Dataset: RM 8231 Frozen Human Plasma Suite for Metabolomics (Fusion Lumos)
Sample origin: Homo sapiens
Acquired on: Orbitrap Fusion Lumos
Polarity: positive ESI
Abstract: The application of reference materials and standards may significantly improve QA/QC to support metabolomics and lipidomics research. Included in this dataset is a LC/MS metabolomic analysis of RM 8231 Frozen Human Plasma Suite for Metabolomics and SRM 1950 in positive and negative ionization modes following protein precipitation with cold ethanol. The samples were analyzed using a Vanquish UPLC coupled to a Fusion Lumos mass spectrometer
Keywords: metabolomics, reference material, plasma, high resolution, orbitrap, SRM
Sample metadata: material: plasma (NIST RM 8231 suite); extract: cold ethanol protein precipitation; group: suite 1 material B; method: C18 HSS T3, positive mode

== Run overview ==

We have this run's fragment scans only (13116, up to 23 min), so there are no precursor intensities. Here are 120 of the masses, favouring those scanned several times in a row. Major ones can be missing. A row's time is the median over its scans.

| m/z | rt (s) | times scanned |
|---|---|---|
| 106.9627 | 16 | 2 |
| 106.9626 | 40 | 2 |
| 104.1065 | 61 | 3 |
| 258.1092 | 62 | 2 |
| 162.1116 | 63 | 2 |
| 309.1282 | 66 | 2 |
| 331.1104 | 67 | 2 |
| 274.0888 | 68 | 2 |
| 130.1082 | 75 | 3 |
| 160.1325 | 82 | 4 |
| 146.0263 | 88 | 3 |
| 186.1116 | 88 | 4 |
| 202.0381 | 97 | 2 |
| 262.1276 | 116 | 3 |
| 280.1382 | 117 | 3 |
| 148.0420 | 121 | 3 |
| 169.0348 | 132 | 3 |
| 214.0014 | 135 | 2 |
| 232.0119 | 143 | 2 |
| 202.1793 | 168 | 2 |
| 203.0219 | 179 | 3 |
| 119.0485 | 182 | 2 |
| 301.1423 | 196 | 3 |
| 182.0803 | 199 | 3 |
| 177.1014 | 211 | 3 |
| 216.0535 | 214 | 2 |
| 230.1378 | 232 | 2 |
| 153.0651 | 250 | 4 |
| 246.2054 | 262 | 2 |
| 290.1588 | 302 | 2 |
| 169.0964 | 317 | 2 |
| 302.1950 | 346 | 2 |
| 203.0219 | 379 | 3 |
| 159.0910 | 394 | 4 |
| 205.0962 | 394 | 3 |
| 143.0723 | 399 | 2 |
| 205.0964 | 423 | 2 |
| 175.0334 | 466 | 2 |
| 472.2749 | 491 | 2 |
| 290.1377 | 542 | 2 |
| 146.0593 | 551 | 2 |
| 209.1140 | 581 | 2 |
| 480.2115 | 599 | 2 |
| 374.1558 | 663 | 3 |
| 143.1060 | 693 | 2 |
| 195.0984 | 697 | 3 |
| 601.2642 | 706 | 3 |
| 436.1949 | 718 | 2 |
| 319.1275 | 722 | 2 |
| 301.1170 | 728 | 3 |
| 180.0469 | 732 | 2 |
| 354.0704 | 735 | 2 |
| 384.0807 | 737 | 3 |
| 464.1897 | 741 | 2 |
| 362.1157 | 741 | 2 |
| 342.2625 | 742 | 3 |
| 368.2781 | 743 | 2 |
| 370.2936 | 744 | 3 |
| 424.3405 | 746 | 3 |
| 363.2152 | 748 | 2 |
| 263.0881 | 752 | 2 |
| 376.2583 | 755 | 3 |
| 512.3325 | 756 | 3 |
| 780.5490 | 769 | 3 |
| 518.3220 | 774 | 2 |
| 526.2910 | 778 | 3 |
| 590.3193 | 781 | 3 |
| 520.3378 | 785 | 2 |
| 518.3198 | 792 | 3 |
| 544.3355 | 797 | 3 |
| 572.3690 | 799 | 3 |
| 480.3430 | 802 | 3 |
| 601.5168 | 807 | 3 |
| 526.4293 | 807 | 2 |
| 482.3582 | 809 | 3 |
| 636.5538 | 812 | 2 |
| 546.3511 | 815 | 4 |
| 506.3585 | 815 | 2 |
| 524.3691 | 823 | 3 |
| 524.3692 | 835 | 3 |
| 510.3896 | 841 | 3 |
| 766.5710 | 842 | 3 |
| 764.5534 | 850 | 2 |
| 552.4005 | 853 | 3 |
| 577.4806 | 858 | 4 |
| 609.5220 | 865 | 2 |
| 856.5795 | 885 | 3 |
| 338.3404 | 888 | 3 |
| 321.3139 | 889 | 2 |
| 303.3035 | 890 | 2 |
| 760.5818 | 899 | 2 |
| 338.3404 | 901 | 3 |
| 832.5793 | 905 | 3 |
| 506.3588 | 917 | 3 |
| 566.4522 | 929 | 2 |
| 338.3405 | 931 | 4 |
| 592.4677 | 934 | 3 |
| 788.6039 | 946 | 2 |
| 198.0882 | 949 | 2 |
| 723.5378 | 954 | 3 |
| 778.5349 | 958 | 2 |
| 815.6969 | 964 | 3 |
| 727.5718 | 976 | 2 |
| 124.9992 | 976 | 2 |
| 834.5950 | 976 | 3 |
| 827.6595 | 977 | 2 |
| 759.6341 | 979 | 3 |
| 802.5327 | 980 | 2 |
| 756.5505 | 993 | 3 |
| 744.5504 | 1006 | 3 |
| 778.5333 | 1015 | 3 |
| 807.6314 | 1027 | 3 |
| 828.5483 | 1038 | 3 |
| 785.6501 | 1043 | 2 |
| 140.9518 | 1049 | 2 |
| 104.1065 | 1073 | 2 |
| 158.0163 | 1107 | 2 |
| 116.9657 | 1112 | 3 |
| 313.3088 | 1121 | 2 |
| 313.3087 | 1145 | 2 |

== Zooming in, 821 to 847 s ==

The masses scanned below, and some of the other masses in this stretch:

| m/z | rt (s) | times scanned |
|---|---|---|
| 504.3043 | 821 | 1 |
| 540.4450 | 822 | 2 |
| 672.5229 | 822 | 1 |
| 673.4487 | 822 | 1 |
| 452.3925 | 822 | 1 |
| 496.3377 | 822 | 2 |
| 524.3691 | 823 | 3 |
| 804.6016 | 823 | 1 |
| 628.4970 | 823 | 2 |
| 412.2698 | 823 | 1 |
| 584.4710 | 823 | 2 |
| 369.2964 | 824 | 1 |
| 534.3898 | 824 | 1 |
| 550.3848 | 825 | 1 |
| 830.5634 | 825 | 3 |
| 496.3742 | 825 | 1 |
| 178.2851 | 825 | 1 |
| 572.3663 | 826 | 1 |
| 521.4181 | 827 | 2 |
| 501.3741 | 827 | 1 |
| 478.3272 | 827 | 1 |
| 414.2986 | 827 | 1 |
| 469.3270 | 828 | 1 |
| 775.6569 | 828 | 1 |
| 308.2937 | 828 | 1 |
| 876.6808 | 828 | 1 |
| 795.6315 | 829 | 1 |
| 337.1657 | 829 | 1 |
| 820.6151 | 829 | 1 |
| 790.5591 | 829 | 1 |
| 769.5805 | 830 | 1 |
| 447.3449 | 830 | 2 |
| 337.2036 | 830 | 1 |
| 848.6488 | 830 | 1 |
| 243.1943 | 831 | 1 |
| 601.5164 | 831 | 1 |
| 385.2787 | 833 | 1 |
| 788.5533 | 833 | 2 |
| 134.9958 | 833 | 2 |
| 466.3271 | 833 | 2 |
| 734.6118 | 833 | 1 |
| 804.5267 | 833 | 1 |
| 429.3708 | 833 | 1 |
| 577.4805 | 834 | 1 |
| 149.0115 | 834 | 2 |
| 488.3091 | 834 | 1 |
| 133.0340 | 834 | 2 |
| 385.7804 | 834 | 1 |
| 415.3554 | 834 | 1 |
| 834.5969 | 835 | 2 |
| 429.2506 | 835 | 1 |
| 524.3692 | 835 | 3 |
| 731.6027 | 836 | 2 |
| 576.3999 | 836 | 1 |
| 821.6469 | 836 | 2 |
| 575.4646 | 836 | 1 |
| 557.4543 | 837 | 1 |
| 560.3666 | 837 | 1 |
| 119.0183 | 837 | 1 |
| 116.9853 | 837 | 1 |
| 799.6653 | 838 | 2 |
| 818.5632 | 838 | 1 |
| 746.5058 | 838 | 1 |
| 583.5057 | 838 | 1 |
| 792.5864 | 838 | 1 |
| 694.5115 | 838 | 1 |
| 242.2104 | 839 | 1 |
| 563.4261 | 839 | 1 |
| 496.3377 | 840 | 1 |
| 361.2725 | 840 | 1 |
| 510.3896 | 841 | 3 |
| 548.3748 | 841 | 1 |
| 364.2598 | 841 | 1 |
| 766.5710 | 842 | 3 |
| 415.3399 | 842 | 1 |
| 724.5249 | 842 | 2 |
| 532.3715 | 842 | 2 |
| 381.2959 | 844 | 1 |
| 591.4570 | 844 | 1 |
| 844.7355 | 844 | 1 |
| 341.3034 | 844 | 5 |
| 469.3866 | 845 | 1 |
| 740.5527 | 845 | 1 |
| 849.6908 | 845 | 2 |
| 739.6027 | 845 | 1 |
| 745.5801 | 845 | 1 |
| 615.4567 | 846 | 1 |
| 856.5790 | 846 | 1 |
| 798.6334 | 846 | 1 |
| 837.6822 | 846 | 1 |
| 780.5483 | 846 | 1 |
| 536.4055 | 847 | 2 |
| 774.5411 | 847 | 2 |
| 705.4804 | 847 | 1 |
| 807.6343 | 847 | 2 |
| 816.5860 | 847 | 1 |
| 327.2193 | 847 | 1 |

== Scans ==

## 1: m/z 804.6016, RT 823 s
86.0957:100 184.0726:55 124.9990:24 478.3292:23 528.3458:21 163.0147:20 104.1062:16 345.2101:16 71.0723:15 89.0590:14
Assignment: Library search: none. No formula scored well. Fragments with one fitting formula: 104.1062 C5H14NO+, 89.0590 C4H9O2+, 86.0957 C5H12N+. Commonly read as 104.1062 (choline), though other structures fit.

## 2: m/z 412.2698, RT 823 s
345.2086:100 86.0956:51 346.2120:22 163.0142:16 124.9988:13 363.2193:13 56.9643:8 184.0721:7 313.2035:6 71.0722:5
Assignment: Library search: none. No formula scored well. Fragments with one fitting formula: 86.0956 C5H12N+.

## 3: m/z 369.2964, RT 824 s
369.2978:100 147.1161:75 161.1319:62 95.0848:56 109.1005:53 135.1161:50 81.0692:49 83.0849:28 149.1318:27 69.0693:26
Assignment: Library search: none. No formula scored well. Fragments with one fitting formula: 149.1318 C11H17+, 147.1161 C11H15+, 135.1161 C10H15+, 109.1005 C8H13+, 95.0848 C7H11+, 83.0849 C6H11+, 81.0692 C6H9+, 69.0693 C5H9+.

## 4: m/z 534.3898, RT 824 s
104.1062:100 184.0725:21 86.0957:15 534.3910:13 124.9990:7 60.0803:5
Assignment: Probably LPC O-20:2, C28H56NO6P, as [M+H]+.
Annotated peaks:
  60.0803 C3H10N+
  86.0957 C5H12N+
  104.1062 C5H14NO+
  124.9990 C2H6O4P+
  184.0725 C5H15NO4P+
  534.3910 C28H57NO6P+ (precursor)

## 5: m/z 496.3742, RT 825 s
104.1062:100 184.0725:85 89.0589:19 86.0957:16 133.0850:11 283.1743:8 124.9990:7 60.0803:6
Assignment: Probably LPC O-17:0, C25H54NO6P, as [M+H]+.
Annotated peaks:
  60.0803 C3H10N+
  86.0957 C5H12N+
  104.1062 C5H14NO+
  124.9990 C2H6O4P+
  184.0725 C5H15NO4P+

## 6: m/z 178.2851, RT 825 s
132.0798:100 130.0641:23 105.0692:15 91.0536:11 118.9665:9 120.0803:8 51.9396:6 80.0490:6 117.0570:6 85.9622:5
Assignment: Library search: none. No formula scored well.

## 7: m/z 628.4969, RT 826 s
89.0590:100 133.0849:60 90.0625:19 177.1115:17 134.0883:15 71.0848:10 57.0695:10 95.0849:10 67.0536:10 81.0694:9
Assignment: C32H70NO10+; most likely C32H66O10 as [M+NH4]+. No structure assigned. Class: Organooxygen compounds.
Structure candidates for C32H66O10 [M+NH4]+, most likely first:
  CCCCCCCCCCCCCCOCCOCCOCCOCCOCCOCCOCCOCCOCCO 0.28
  CCCCCCCCCCCCC(C)OCCOCCOCCOCCOCCOCCOCCOCCOCCO (in silico) 0.04
  not listed 0.68
Annotated peaks:
  57.0695 C4H9+
  67.0536 C5H7+
  71.0848 C5H11+
  81.0694 C6H9+
  89.0590 C4H9O2+
  95.0849 C7H11+
  133.0849 C6H13O3+
  177.1115 C8H17O4+

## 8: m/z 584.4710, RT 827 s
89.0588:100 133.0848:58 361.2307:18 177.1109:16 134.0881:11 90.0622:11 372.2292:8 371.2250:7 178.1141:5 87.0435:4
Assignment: [M+NH4]+ of C30H62O9; a weak lead is CCCCCCCCCCCCCCOCCOCCOCCOCCOCCOCCOCCOCCO or something close to it. Class: Organooxygen compounds.
Annotated peaks:
  89.0588 C4H9O2+
  133.0848 C6H13O3+
  177.1109 C8H17O4+
  371.2250 C16H35O9+

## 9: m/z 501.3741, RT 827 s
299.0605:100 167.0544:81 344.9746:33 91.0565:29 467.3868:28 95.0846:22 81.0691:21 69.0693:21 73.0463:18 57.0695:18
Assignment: Likely siloxane background ion.

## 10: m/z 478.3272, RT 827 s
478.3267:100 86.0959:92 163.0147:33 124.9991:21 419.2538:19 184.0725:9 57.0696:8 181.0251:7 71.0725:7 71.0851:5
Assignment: A weak lead: LPC 16:0, C24H50NO7P, [M+H-H2O]+.
Annotated peaks:
  57.0696 C4H9+
  71.0851 C5H11+
  86.0959 C5H12N+
  124.9991 C2H6O4P+
  163.0147 C5H8O4P+
  181.0251 C5H10O5P+
  184.0725 C5H15NO4P+
  419.2538 C21H40O6P+ (C3H9N lost)
  478.3267 C24H49NO6P+ (precursor)

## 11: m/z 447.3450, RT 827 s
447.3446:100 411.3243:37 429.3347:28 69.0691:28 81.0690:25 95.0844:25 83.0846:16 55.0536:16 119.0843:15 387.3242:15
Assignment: Ion formula C28H47O4+; adduct and structure open.
Annotated peaks:
  55.0536 C4H7+
  69.0691 C5H9+
  81.0690 C6H9+
  83.0846 C6H11+
  95.0844 C7H11+
  119.0843 C9H11+
  447.3446 C28H47O4+ (precursor)

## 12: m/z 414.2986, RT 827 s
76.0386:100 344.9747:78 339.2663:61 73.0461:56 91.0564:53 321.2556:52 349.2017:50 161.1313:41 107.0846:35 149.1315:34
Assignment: [M+H-2H2O]+ of C26H43NO5; probably Glycohyodeoxycholic acid, CC(CCC(=O)NCC(=O)O)C1CCC2C3CC(O)C4CC(O)CCC4(C)C3CCC12C or a near isomer. Class: Steroids and steroid derivatives.
Annotated peaks:
  76.0386 C2H6NO2+
  107.0846 C8H11+
  149.1315 C11H17+
  161.1313 C12H17+
  321.2556 C24H33+ (C2H7NO3 lost)
  339.2663 C24H35O+ (C2H5NO2 lost)

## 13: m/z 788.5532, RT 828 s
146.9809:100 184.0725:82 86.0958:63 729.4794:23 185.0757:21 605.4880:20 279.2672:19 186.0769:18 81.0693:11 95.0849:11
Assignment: C44H80NNaO7P+; most likely C44H80NO7P as [M+Na]+. No structure assigned.
Annotated peaks:
  81.0693 C6H9+
  86.0958 C5H12N+
  95.0849 C7H11+
  146.9809 C2H5NaO4P+
  729.4794 C41H71NaO7P+ (C3H9N lost)

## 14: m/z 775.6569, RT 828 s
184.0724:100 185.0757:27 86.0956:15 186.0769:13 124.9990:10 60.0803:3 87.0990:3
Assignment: A weak lead: SM 39:1;O2, C44H89N2O6P, [M+H]+. What was isolated is the M+2 isotope of that ion.

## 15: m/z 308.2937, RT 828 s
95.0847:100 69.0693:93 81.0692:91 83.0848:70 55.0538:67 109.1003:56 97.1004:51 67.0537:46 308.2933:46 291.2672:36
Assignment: A weak lead: FA 20:2 amide, C20H37NO, [M+H]+.
Annotated peaks:
  55.0538 C4H7+
  67.0537 C5H7+
  69.0693 C5H9+
  81.0692 C6H9+
  83.0848 C6H11+
  95.0847 C7H11+
  97.1004 C7H13+
  109.1003 C8H13+
  308.2933 C20H38NO+ (precursor)

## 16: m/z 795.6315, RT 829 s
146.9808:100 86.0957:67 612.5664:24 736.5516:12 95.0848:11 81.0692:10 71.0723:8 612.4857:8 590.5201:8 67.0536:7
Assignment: Best ion formula, uncertain: C44H89N2NaO6P+.
Annotated peaks:
  67.0536 C5H7+
  81.0692 C6H9+
  86.0957 C5H12N+
  95.0848 C7H11+
  146.9808 C2H5NaO4P+

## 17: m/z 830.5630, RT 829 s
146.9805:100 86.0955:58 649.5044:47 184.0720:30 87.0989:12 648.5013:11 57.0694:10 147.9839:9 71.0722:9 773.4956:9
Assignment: Best ion formula, uncertain: C46H82NNaO8P+. Class: Glycerophospholipids.
Annotated peaks:
  57.0694 C4H9+
  86.0955 C5H12N+
  146.9805 C2H5NaO4P+

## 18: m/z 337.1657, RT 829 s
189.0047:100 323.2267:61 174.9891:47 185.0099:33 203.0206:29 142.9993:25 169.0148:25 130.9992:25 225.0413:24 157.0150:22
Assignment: Likely metal adduct ion.

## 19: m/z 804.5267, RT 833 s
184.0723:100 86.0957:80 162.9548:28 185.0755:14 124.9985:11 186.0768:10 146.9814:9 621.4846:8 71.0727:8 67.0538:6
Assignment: Elutes with scan 13, and the two masses fit one molecule, C44H80NO7P, as [M+Na]+ there and [M+K]+ here. A weak lead: PC O-36:5, C44H80NO7P, [M+K]+. Another ion of the same compound would help confirm this.
Annotated peaks:
  67.0538 C5H7+
  86.0957 C5H12N+
  162.9548 C2H5KO4P+
  621.4846 C41H65O4+

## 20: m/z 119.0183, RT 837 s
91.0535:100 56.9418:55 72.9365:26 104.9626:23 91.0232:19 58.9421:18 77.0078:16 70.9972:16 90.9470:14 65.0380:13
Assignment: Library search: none. No formula scored well. Precursor loses CO to 91.0232, C2H2O to 77.0078.

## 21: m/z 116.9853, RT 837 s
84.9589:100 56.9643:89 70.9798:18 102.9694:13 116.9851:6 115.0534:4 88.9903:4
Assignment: Likely inorganic or metal-containing ion.

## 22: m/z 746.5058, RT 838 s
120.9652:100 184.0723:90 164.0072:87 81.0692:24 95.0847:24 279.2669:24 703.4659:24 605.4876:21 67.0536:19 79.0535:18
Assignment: Best ion formula, uncertain: C41H74NNaO7P+. Class: Glycerophospholipids.
Annotated peaks:
  67.0536 C5H7+
  79.0535 C6H7+
  81.0692 C6H9+
  95.0847 C7H11+
  164.0072 C2H8NNaO4P+
  279.2669 C19H35O+

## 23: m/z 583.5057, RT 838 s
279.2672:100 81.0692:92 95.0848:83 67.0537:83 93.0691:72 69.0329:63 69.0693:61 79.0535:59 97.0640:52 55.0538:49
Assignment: Best ion formula, uncertain: C39H67O3+. Another ion of the same compound would help confirm this.
Annotated peaks:
  55.0538 C4H7+
  67.0537 C5H7+
  69.0329 C4H5O+
  69.0693 C5H9+
  79.0535 C6H7+
  81.0692 C6H9+
  93.0691 C7H9+
  95.0848 C7H11+
  97.0640 C6H9O+
  279.2672 C19H35O+

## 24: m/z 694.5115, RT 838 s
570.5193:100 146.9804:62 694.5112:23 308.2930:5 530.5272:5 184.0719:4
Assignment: Best ion formula, uncertain: C38H74NNaO6P+.
Structure candidates for C38H74NO6P [M+Na]+, most likely first:
  CCCCCCCCCCCCCC=CC(O)C(CO[P+]1([O-])OCCO1)NC(=O)CCCCCCCCCCCCCCCCC (in silico) 0.16
  not listed 0.84
Annotated peaks:
  146.9804 C2H5NaO4P+
  308.2930 C20H38NO+
  530.5272 C36H68NO+
  570.5193 C36H69NNaO2+
  694.5112 C38H74NNaO6P+ (precursor)

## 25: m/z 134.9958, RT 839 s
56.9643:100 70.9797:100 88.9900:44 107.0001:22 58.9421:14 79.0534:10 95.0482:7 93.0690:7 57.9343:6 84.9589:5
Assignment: Likely calcium adduct ion: CaC2H7O4+.

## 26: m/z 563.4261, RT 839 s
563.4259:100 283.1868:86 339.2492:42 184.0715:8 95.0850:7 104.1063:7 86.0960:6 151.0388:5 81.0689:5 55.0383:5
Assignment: Best ion formula, uncertain: C32H60NaO6+. Another ion of the same compound would help confirm this.
Annotated peaks:
  81.0689 C6H9+
  95.0850 C7H11+
  151.0388 C8H7O3+
  283.1868 C14H28NaO4+
  339.2492 C18H36NaO4+
  563.4259 C32H60NaO6+ (precursor)

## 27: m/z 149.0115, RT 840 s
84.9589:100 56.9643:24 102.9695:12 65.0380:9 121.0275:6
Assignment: Likely calcium adduct ion: CaC3H9O4+. This scan alone may not settle the call.

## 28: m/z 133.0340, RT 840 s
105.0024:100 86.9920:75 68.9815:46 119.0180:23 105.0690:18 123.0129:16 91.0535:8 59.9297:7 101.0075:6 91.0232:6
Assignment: Likely magnesium adduct ion: MgC3H9O4+.

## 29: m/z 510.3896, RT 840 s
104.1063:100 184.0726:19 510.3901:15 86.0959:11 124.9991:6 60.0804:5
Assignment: LPC O-18:0, C26H56NO6P, [M+H]+ (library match).
Annotated peaks:
  60.0804 C3H10N+
  86.0959 C5H12N+
  104.1063 C5H14NO+
  124.9991 C2H6O4P+
  184.0726 C5H15NO4P+
  510.3901 C26H57NO6P+ (precursor)

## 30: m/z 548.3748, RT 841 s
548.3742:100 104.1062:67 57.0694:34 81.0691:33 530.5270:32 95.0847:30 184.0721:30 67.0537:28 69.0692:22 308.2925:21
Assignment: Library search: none. Ranked ion formulas (unconfirmed): C32H54NO4S+, score 0.46. Fragments with one fitting formula: 104.1062 C5H14NO+, 95.0847 C7H11+, 81.0691 C6H9+, 69.0692 C5H9+, 67.0537 C5H7+, 57.0694 C4H9+. Commonly read as 104.1062 (choline), though other structures fit.

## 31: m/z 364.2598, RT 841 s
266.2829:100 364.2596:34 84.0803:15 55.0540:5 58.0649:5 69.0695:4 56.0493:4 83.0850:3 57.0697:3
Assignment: Ion formula C18H39NO4P+; adduct and structure open. Class: Organic phosphoric acids and derivatives.
Annotated peaks:
  55.0540 C4H7+
  58.0649 C3H8N+
  69.0695 C5H9+
  84.0803 C5H10N+
  266.2829 C18H36N+ (H3PO4 lost)
  364.2596 C18H39NO4P+ (precursor)

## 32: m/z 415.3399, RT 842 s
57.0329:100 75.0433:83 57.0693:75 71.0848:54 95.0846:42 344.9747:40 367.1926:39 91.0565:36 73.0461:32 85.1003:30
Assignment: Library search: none. No formula scored well. Fragments with one fitting formula: 95.0846 C7H11+, 85.1003 C6H13+, 75.0433 C3H7O2+, 71.0848 C5H11+, 57.0693 C4H9+, 57.0329 C3H5O+.

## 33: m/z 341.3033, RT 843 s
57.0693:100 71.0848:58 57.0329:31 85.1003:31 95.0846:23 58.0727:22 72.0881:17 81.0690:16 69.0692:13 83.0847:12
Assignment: Probably MG 18:0, C21H42O4, as [M+H-H2O]+.
Annotated peaks:
  57.0329 C3H5O+
  57.0693 C4H9+
  69.0692 C5H9+
  71.0848 C5H11+
  81.0690 C6H9+
  83.0847 C6H11+
  85.1003 C6H13+
  95.0846 C7H11+

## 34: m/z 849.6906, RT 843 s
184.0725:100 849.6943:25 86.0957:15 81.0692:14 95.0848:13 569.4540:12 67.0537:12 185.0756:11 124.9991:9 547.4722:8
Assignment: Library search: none. No formula scored well. Fragments with one fitting formula: 95.0848 C7H11+, 86.0957 C5H12N+, 81.0692 C6H9+, 67.0537 C5H7+.

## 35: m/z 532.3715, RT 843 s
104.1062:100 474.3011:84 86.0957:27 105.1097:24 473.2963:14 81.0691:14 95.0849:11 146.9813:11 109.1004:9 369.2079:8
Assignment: Elutes with scan 29, and together they fit one molecule, C26H56NO6P, as [M+H]+ there and [M+Na]+ here. Probably LPC O-18:0, C26H56NO6P, as [M+Na]+.
Annotated peaks:
  81.0691 C6H9+
  86.0957 C5H12N+
  95.0849 C7H11+
  104.1062 C5H14NO+
  109.1004 C8H13+
  146.9813 C2H5NaO4P+
  473.2963 C23H47NaO6P+ (C3H9N lost)

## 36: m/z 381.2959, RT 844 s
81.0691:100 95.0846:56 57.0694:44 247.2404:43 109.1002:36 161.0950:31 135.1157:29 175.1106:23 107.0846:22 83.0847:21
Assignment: Probably MG 18:0, C21H42O4, as [M+Na]+. Another ion of the same compound would help confirm this.
Annotated peaks:
  57.0694 C4H9+
  81.0691 C6H9+
  83.0847 C6H11+
  95.0846 C7H11+
  107.0846 C8H11+
  109.1002 C8H13+
  135.1157 C10H15+
  247.2404 C18H31+

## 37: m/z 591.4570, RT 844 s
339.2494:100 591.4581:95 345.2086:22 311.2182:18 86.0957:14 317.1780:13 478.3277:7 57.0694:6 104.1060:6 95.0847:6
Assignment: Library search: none. No formula scored well. Fragments with one fitting formula: 104.1060 C5H14NO+, 95.0847 C7H11+, 86.0957 C5H12N+, 57.0694 C4H9+.

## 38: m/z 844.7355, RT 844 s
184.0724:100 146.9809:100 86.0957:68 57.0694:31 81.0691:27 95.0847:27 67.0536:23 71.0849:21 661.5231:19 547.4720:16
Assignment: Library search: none. No formula scored well. Fragments with one fitting formula: 95.0847 C7H11+, 86.0957 C5H12N+, 81.0691 C6H9+, 71.0849 C5H11+, 67.0536 C5H7+, 57.0694 C4H9+.

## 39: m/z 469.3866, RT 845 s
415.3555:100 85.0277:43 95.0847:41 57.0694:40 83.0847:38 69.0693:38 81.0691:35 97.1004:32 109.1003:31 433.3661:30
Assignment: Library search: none. No formula scored well. Fragments with one fitting formula: 109.1003 C8H13+, 97.1004 C7H13+, 95.0847 C7H11+, 85.0277 C4H5O2+, 83.0847 C6H11+, 81.0691 C6H9+, 69.0693 C5H9+, 57.0694 C4H9+.

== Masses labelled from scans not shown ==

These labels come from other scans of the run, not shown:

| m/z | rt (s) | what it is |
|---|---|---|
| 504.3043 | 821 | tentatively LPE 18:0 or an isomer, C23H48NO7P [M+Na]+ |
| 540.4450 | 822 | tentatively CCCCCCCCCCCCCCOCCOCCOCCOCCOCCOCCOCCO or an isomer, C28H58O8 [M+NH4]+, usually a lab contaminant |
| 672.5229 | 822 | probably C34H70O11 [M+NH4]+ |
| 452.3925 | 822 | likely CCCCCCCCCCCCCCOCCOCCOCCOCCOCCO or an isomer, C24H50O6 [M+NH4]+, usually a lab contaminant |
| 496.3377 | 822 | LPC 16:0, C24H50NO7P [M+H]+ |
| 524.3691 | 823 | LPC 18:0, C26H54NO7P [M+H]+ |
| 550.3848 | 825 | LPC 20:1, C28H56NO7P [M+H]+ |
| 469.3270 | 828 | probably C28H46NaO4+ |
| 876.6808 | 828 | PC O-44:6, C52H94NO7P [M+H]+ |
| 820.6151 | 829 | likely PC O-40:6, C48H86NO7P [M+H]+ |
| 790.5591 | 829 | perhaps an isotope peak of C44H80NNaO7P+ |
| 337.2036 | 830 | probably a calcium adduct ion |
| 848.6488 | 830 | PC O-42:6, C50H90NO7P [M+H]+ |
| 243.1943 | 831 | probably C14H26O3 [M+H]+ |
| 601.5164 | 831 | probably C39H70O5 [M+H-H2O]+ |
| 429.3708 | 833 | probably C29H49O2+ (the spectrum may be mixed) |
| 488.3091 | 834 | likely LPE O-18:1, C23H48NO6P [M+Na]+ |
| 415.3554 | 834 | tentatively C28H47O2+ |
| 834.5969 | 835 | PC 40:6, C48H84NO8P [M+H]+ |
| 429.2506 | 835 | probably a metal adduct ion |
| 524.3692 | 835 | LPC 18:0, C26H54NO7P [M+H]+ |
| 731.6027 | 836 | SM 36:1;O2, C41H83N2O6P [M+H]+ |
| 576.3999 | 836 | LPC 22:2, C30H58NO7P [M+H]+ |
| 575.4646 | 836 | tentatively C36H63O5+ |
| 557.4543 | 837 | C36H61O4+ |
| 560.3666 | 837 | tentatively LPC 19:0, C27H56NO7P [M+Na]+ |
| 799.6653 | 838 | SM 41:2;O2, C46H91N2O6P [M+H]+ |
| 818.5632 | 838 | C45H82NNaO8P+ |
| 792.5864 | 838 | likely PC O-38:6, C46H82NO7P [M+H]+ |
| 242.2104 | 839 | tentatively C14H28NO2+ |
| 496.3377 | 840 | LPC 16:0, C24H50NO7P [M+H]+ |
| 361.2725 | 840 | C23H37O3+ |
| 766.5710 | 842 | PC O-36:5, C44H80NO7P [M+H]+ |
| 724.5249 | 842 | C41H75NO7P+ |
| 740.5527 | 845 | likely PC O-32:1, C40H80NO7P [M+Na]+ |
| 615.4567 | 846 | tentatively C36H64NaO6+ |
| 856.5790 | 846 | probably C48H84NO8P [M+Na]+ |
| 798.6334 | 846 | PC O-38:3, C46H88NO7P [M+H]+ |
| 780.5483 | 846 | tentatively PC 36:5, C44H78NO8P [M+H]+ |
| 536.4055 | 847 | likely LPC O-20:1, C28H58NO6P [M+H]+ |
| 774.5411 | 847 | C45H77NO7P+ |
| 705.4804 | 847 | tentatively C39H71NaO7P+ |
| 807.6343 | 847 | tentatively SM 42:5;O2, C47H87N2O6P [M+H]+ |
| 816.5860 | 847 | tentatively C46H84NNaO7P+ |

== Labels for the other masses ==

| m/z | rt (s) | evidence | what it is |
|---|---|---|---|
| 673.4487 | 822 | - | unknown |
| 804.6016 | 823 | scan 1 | unknown |
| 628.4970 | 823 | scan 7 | probably C32H66O10 [M+NH4]+ |
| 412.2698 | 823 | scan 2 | unknown |
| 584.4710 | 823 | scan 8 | tentatively CCCCCCCCCCCCCCOCCOCCOCCOCCOCCOCCOCCOCCO or an isomer, C30H62O9 [M+NH4]+, usually a lab contaminant |
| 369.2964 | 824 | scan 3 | unknown |
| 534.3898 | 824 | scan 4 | likely LPC O-20:2, C28H56NO6P [M+H]+ |
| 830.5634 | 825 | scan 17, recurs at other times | tentatively C46H82NNaO8P+ (perhaps background, or a peak's tail) |
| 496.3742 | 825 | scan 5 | likely LPC O-17:0, C25H54NO6P [M+H]+ |
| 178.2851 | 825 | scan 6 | unknown |
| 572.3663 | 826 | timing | probably [M+Na]+ of the molecule that gives 550.3848 (LPC 20:1) |
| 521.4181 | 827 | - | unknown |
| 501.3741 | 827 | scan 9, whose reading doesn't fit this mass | unknown |
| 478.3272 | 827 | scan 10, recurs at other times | tentatively LPC 16:0, C24H50NO7P [M+H-H2O]+ (perhaps background, or a peak's tail) |
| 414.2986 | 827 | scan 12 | likely Glycohyodeoxycholic acid or an isomer, C26H43NO5 [M+H-2H2O]+ |
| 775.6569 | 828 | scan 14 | perhaps an isotope peak of C44H90N2O6P+ |
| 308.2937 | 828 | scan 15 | tentatively FA 20:2 amide, C20H37NO [M+H]+ |
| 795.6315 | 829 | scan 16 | tentatively C44H89N2NaO6P+ |
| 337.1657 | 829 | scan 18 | probably a metal adduct ion |
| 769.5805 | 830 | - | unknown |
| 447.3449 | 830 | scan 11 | C28H47O4+ |
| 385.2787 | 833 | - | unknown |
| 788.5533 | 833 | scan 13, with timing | probably [M+Na]+ of the molecule that gives 804.5267 (tentatively PC O-36:5) |
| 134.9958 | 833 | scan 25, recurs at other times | probably a calcium adduct ion (perhaps background, or a peak's tail) |
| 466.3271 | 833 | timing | probably [M+H]+ of the molecule that gives 488.3091 (likely LPE O-18:1) |
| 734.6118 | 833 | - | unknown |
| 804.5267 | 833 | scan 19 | tentatively PC O-36:5, C44H80NO7P [M+K]+ |
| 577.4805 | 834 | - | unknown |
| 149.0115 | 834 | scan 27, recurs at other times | probably a calcium adduct ion (perhaps background, or a peak's tail) |
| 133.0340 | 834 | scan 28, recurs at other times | probably a magnesium adduct ion (perhaps background, or a peak's tail) |
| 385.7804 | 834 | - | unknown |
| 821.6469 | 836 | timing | probably [M+Na]+ of the molecule that gives 799.6653 (SM 41:2;O2) |
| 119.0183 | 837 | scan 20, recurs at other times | unknown (perhaps background, or a peak's tail) |
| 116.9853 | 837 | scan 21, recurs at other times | probably an inorganic or metal-containing ion (perhaps background, or a peak's tail) |
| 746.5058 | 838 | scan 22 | tentatively C41H74NNaO7P+ |
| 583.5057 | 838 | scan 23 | tentatively C39H67O3+ |
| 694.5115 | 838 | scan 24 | tentatively C38H74NNaO6P+ |
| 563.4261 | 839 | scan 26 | tentatively C32H60NaO6+ |
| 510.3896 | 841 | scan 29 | putatively LPC O-18:0, C26H56NO6P [M+H]+ |
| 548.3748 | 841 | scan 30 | unknown |
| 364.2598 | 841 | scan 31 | C18H39NO4P+ |
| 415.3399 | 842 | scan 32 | unknown |
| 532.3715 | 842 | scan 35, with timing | probably [M+Na]+ of the molecule that gives 510.3896 (putatively LPC O-18:0) |
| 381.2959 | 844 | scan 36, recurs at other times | likely MG 18:0, C21H42O4 [M+Na]+ (perhaps background, or a peak's tail) |
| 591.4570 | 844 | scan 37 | unknown |
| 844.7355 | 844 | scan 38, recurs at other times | unknown (perhaps background, or a peak's tail) |
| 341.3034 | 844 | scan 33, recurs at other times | likely MG 18:0, C21H42O4 [M+H-H2O]+ (perhaps background, or a peak's tail) |
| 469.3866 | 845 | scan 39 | unknown |
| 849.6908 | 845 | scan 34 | unknown |
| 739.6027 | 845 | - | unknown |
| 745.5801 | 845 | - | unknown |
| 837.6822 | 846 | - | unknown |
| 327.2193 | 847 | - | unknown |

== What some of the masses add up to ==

- At 825 s, 2 masses probably come from one molecule, LPC 20:1 (C28H56NO7P): 550.3848 [M+H]+ and 572.3663 [M+Na]+.
- At 833 s, 2 masses probably come from one molecule, tentatively PC O-36:5 (C44H80NO7P): 804.5267 [M+K]+ and 788.5533 [M+Na]+.
- At 834 s, 2 masses probably come from one molecule, likely LPE O-18:1 (C23H48NO6P): 488.3091 [M+Na]+ and 466.3271 [M+H]+.
- At 838 s, 2 masses probably come from one molecule, SM 41:2;O2 (C46H91N2O6P): 799.6653 [M+H]+ and 821.6469 [M+Na]+.
- At 841 s, 2 masses probably come from one molecule, putatively LPC O-18:0 (C26H56NO6P): 510.3896 [M+H]+ and 532.3715 [M+Na]+.